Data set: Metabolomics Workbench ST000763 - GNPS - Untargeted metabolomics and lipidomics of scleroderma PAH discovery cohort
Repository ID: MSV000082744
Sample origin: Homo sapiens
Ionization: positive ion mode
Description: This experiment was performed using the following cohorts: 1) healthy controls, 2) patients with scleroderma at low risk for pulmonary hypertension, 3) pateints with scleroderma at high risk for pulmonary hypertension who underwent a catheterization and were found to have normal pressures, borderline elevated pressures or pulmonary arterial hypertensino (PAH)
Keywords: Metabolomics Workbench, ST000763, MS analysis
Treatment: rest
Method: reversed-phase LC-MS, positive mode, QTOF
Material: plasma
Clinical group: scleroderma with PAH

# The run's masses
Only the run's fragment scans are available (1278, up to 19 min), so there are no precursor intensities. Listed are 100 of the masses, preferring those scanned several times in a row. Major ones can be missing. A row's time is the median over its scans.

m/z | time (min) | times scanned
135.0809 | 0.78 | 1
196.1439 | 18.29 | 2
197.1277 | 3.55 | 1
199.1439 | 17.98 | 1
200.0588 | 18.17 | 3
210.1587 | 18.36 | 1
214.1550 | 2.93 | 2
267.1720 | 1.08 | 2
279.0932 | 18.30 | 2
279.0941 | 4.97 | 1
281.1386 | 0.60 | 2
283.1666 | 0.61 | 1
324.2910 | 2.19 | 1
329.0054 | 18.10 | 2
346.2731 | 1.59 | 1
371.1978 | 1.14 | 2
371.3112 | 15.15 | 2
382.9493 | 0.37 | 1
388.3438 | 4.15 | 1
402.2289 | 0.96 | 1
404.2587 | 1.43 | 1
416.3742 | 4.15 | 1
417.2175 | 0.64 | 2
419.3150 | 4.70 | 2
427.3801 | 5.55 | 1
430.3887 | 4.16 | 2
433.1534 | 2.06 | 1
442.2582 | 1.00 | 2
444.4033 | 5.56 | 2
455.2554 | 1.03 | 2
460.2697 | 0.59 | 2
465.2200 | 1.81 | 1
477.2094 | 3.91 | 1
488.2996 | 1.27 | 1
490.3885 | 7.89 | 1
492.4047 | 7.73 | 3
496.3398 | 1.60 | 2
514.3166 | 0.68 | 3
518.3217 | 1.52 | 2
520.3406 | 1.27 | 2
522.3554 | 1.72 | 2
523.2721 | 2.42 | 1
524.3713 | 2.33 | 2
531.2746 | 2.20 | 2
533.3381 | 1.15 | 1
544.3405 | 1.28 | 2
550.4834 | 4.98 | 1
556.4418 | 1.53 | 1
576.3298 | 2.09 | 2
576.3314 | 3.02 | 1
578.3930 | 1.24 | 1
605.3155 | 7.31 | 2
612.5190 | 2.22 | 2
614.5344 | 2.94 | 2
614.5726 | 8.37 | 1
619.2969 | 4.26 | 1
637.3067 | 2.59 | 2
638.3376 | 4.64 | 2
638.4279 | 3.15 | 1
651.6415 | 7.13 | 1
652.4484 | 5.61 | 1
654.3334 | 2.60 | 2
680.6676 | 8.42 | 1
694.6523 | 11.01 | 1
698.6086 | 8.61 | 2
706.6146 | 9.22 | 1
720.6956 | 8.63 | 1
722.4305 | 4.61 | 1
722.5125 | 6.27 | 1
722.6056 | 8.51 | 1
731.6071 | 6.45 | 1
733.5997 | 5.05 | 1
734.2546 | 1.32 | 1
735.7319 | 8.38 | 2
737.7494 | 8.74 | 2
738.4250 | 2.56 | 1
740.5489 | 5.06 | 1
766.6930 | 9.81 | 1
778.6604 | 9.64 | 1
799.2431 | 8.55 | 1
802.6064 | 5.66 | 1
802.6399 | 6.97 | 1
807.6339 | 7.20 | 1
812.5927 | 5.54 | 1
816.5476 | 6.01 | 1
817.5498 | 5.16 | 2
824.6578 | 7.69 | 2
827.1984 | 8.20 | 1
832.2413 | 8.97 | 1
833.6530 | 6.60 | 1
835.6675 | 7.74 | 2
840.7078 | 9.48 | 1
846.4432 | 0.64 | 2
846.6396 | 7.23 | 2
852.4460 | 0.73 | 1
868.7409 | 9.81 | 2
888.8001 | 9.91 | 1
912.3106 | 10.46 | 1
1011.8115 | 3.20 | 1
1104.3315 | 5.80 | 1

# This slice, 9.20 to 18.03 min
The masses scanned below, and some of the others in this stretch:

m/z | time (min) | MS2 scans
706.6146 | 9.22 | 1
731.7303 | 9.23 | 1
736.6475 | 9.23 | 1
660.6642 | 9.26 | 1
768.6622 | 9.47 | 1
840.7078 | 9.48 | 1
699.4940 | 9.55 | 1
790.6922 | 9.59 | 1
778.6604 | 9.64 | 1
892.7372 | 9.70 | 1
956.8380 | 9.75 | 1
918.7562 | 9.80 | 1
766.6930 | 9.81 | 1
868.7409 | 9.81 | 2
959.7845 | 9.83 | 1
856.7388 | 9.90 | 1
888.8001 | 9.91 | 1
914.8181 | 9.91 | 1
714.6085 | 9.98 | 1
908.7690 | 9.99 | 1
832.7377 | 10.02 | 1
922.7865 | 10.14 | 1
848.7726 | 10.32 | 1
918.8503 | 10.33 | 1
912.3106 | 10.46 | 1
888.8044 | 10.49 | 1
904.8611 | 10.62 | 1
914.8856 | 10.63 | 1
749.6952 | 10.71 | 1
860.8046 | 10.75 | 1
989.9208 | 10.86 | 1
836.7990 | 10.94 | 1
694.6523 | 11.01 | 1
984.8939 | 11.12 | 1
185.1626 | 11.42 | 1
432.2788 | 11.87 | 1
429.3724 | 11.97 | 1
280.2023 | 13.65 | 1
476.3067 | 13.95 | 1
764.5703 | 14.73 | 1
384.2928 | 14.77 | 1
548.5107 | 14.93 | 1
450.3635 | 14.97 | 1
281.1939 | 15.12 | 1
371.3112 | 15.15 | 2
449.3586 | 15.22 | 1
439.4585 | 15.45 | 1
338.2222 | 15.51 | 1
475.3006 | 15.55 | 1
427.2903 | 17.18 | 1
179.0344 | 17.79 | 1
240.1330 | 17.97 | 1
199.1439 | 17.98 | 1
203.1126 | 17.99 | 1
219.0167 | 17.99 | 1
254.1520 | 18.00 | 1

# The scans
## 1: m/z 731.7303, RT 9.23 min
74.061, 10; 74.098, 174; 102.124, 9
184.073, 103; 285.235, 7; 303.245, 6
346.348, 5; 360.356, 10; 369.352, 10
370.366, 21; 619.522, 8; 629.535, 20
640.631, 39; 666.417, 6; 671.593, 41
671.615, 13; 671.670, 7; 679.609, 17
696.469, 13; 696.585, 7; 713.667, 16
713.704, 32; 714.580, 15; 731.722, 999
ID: By mass alone: 74.098 C4H12N+, 74.061 C3H8NO+.

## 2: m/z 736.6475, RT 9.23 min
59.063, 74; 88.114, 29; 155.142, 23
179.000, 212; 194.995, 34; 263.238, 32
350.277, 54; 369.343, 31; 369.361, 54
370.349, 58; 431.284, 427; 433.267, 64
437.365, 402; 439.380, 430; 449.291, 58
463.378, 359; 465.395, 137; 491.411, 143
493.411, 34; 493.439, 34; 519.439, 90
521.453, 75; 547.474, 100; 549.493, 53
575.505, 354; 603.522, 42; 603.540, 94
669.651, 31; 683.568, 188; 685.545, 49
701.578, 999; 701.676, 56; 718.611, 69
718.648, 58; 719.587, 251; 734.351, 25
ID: [M+NH4]+ of TG 42:2, C45H82O6 (rule-based lipid annotation).
Peak assignments: 370.349: C26H44N+; 437.365: C27H49O4+; 439.380: C27H51O4+; 463.378: C29H51O4+; 465.395: C29H53O4+; 491.411: C31H55O4+; 519.439: C33H59O4+; 547.474: C35H63O4+; 575.505: C37H67O4+

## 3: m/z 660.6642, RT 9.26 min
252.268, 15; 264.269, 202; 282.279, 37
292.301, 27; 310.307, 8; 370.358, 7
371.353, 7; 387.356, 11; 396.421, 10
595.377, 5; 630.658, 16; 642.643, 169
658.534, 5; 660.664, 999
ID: Fragments are those of a ceramide. Mass fits Cer 18:1;O2/26:0, C44H87NO3, as [M+H-H2O]+.
Peak assignments: 252.268: C17H34N+; 264.269: C18H34N+; 282.279: C18H36NO+; 292.301: C20H38N+; 396.421: C26H54NO+; 630.658: C43H84NO+ (CH2O lost); 660.664: C44H86NO2+ precursor

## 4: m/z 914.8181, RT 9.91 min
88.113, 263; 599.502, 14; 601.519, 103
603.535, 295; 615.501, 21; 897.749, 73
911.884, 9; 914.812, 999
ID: Composition C58H108NO6+; not identified further. Likely class: Glycerolipids.
Peak assignments: 599.502: C39H67O4+; 601.519: C39H69O4+; 603.535: C39H71O4+; 615.501: C39H67O5+; 914.812: C58H108NO6+ precursor

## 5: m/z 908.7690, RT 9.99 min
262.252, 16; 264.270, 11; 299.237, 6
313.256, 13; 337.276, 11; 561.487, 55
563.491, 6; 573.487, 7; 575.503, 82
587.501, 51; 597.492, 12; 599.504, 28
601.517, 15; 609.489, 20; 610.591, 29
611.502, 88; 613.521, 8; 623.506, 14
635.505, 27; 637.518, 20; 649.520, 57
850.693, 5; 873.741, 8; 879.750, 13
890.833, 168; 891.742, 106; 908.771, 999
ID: triacylglycerol; TG 55:7; C58H98O6; [M+NH4]+.
Peak assignments: 262.252: C18H32N+; 264.270: C18H34N+; 337.276: C21H37O3+; 561.487: C36H65O4+; 573.487: C37H65O4+; 575.503: C37H67O4+; 587.501: C38H67O4+; 597.492: C39H65O4+; 599.504: C39H67O4+; 601.517: C39H69O4+; 609.489: C40H65O4+; 610.591: C42H76NO+; 611.502: C40H67O4+; 613.521: C40H69O4+; 623.506: C41H67O4+; 635.505: C42H67O4+; 637.518: C42H69O4+; 649.520: C43H69O4+; 873.741: C58H97O5+ (H2O + NH3 lost); 879.750: C57H99O6+ (CH3N lost); 891.742: C58H99O6+ (NH3 lost); 908.771: C58H102NO6+ precursor

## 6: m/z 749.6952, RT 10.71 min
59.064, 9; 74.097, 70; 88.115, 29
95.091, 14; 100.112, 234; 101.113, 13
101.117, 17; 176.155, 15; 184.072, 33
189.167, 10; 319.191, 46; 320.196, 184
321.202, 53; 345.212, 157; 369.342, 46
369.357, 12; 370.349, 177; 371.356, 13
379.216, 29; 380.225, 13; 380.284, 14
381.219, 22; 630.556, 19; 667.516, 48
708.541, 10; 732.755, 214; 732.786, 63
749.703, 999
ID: By mass alone: 100.112 C6H14N+, 74.097 C4H12N+.

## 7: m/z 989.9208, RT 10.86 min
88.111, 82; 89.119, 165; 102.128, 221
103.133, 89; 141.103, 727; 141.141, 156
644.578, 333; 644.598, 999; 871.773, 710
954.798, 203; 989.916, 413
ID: By mass alone: 141.103 C7H13N2O+, 102.128 C6H16N+.

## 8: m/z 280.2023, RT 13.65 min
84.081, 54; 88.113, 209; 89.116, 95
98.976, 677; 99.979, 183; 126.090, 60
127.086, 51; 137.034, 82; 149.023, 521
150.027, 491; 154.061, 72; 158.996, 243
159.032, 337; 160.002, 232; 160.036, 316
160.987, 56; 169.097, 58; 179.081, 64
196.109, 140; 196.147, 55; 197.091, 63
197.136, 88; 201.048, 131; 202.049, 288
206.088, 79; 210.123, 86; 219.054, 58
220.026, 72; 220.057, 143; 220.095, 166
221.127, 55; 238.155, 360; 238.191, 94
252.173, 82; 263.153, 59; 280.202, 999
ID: Losses from the precursor: C2H2O to 238.191, C3H6 to 238.155. By mass alone: 154.061 C6H8N3O2+, 88.113 C5H14N+, 84.081 C5H10N+.

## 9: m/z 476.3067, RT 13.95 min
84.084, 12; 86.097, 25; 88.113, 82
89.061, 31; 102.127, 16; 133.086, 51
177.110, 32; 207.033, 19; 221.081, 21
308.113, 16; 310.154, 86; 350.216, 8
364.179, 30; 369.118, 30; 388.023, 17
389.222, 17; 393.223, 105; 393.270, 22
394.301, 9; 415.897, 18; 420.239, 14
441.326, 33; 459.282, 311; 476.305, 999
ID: Losses from the precursor: NH3 to 459.282. By mass alone: 102.127 C6H16N+, 88.113 C5H14N+, 86.097 C5H12N+.

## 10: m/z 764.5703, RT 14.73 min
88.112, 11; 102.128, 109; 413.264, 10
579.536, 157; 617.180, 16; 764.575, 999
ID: By mass alone: 102.128 C6H16N+, 88.112 C5H14N+.

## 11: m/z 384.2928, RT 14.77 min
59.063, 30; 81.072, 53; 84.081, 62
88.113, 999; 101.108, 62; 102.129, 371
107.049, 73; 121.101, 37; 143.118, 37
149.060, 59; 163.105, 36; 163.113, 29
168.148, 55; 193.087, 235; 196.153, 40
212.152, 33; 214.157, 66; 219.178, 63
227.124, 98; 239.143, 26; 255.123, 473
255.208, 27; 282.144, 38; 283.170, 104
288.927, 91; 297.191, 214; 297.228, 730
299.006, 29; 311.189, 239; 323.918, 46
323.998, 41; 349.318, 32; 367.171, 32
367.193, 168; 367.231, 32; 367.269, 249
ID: By mass alone: 102.129 C6H16N+, 101.108 C5H13N2+, 88.113 C5H14N+, 84.081 C5H10N+.

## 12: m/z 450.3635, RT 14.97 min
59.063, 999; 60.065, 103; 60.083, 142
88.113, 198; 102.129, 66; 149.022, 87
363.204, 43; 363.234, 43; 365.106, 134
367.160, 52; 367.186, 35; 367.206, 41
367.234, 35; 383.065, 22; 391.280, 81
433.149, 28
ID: By mass alone: 102.129 C6H16N+, 88.113 C5H14N+.

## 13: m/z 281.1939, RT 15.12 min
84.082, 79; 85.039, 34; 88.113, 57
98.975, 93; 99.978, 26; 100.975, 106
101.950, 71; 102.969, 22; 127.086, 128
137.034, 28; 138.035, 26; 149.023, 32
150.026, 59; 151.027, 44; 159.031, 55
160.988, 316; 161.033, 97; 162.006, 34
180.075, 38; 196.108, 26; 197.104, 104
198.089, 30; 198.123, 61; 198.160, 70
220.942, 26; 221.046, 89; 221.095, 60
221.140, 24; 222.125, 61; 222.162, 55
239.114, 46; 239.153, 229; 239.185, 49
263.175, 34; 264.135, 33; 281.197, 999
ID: By mass alone: 85.039 C3H5N2O+, 84.082 C5H10N+.

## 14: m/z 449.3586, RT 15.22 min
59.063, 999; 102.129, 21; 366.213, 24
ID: Ion formula probably C26H50NaO4+. This ion alone may not settle the call.

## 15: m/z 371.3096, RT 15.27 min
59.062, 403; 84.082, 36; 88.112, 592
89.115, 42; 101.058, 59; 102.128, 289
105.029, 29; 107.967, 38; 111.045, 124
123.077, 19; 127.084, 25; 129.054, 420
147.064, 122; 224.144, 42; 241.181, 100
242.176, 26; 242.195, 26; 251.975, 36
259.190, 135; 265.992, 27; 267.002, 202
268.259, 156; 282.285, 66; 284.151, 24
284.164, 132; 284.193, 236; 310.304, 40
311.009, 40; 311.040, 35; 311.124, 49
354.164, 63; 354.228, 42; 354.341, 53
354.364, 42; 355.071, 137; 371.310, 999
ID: By mass alone: 111.045 C6H7O2+, 102.128 C6H16N+, 88.112 C5H14N+, 84.082 C5H10N+.

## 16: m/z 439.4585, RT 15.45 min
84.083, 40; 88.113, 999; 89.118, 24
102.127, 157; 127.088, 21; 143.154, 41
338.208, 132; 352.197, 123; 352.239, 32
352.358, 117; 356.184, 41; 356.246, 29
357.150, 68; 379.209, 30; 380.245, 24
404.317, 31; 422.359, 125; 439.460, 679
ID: By mass alone: 102.127 C6H16N+, 88.113 C5H14N+.

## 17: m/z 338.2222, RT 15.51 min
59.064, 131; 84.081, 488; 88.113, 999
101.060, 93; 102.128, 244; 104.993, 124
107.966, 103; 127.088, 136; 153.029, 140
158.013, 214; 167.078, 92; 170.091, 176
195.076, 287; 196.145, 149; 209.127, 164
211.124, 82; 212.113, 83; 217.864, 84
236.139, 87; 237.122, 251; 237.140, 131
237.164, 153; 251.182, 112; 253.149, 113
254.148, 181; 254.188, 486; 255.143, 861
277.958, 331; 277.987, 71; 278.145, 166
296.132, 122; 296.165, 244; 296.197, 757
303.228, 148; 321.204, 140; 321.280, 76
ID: By mass alone: 127.088 C6H11N2O+, 102.128 C6H16N+, 88.113 C5H14N+, 84.081 C5H10N+.

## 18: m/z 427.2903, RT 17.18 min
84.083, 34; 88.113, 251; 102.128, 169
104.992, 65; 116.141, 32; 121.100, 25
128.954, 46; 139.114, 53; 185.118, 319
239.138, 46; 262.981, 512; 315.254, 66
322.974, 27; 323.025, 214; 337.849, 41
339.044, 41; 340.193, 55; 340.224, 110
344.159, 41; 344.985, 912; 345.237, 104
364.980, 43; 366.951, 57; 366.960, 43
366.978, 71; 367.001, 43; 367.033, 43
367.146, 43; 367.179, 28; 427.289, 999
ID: By mass alone: 102.128 C6H16N+, 88.113 C5H14N+.

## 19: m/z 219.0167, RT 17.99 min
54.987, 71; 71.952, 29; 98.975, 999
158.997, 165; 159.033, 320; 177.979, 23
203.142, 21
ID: Likely calcium adduct ion: CaC4H9N3O5+.

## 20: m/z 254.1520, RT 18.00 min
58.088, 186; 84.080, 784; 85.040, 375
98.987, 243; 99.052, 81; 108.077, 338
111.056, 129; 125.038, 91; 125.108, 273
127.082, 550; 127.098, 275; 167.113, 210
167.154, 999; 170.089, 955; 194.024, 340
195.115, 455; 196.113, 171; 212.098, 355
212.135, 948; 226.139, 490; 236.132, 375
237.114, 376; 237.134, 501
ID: Losses from the precursor: C5H7NO3 to 125.108. By mass alone: 125.108 C7H13N2+, 111.056 C5H7N2O+, 84.080 C5H10N+.

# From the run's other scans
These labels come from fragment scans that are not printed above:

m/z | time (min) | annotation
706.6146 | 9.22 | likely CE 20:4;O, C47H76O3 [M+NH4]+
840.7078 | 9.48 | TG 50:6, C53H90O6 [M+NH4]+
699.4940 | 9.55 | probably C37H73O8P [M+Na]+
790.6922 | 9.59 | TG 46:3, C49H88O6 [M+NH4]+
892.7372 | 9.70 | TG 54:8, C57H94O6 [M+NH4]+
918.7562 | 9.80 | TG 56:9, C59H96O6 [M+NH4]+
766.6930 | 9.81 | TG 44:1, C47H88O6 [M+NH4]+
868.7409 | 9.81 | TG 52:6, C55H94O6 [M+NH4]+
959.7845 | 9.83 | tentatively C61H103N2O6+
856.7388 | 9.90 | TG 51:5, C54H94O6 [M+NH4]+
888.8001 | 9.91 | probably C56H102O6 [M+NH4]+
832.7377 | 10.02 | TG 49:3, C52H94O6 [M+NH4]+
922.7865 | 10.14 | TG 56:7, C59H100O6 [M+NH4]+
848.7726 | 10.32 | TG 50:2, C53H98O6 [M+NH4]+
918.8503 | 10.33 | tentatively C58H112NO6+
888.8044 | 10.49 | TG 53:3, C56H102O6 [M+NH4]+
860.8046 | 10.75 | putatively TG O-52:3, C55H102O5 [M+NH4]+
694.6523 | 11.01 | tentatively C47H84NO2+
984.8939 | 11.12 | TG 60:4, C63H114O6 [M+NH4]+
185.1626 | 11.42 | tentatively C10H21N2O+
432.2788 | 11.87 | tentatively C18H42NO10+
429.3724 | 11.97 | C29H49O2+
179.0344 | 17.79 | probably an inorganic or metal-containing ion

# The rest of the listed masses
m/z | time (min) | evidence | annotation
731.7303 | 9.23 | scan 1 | unknown
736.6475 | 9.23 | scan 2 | TG 42:2, C45H82O6 [M+NH4]+
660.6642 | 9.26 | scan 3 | Cer 18:1;O2/26:0, C44H87NO3 [M+H-H2O]+
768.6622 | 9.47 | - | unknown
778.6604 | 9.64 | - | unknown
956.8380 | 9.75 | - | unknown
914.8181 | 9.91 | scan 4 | C58H108NO6+
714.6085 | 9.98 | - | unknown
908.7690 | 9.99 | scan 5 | TG 55:7, C58H98O6 [M+NH4]+
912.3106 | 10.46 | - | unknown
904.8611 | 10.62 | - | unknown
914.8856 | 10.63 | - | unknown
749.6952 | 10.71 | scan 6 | unknown
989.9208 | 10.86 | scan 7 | unknown
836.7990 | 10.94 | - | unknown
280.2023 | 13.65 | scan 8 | unknown
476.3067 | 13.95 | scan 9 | unknown
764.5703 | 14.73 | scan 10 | unknown
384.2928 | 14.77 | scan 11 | unknown
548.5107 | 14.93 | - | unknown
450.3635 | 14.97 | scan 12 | unknown
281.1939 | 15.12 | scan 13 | unknown
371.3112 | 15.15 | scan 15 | unknown
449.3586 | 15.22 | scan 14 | tentatively C26H50NaO4+
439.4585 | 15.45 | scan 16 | unknown
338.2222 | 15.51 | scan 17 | unknown
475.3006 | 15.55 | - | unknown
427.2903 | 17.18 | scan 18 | unknown
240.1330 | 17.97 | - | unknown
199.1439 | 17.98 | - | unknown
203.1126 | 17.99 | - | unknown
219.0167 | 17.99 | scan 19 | probably a calcium adduct ion
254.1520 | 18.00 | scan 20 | unknown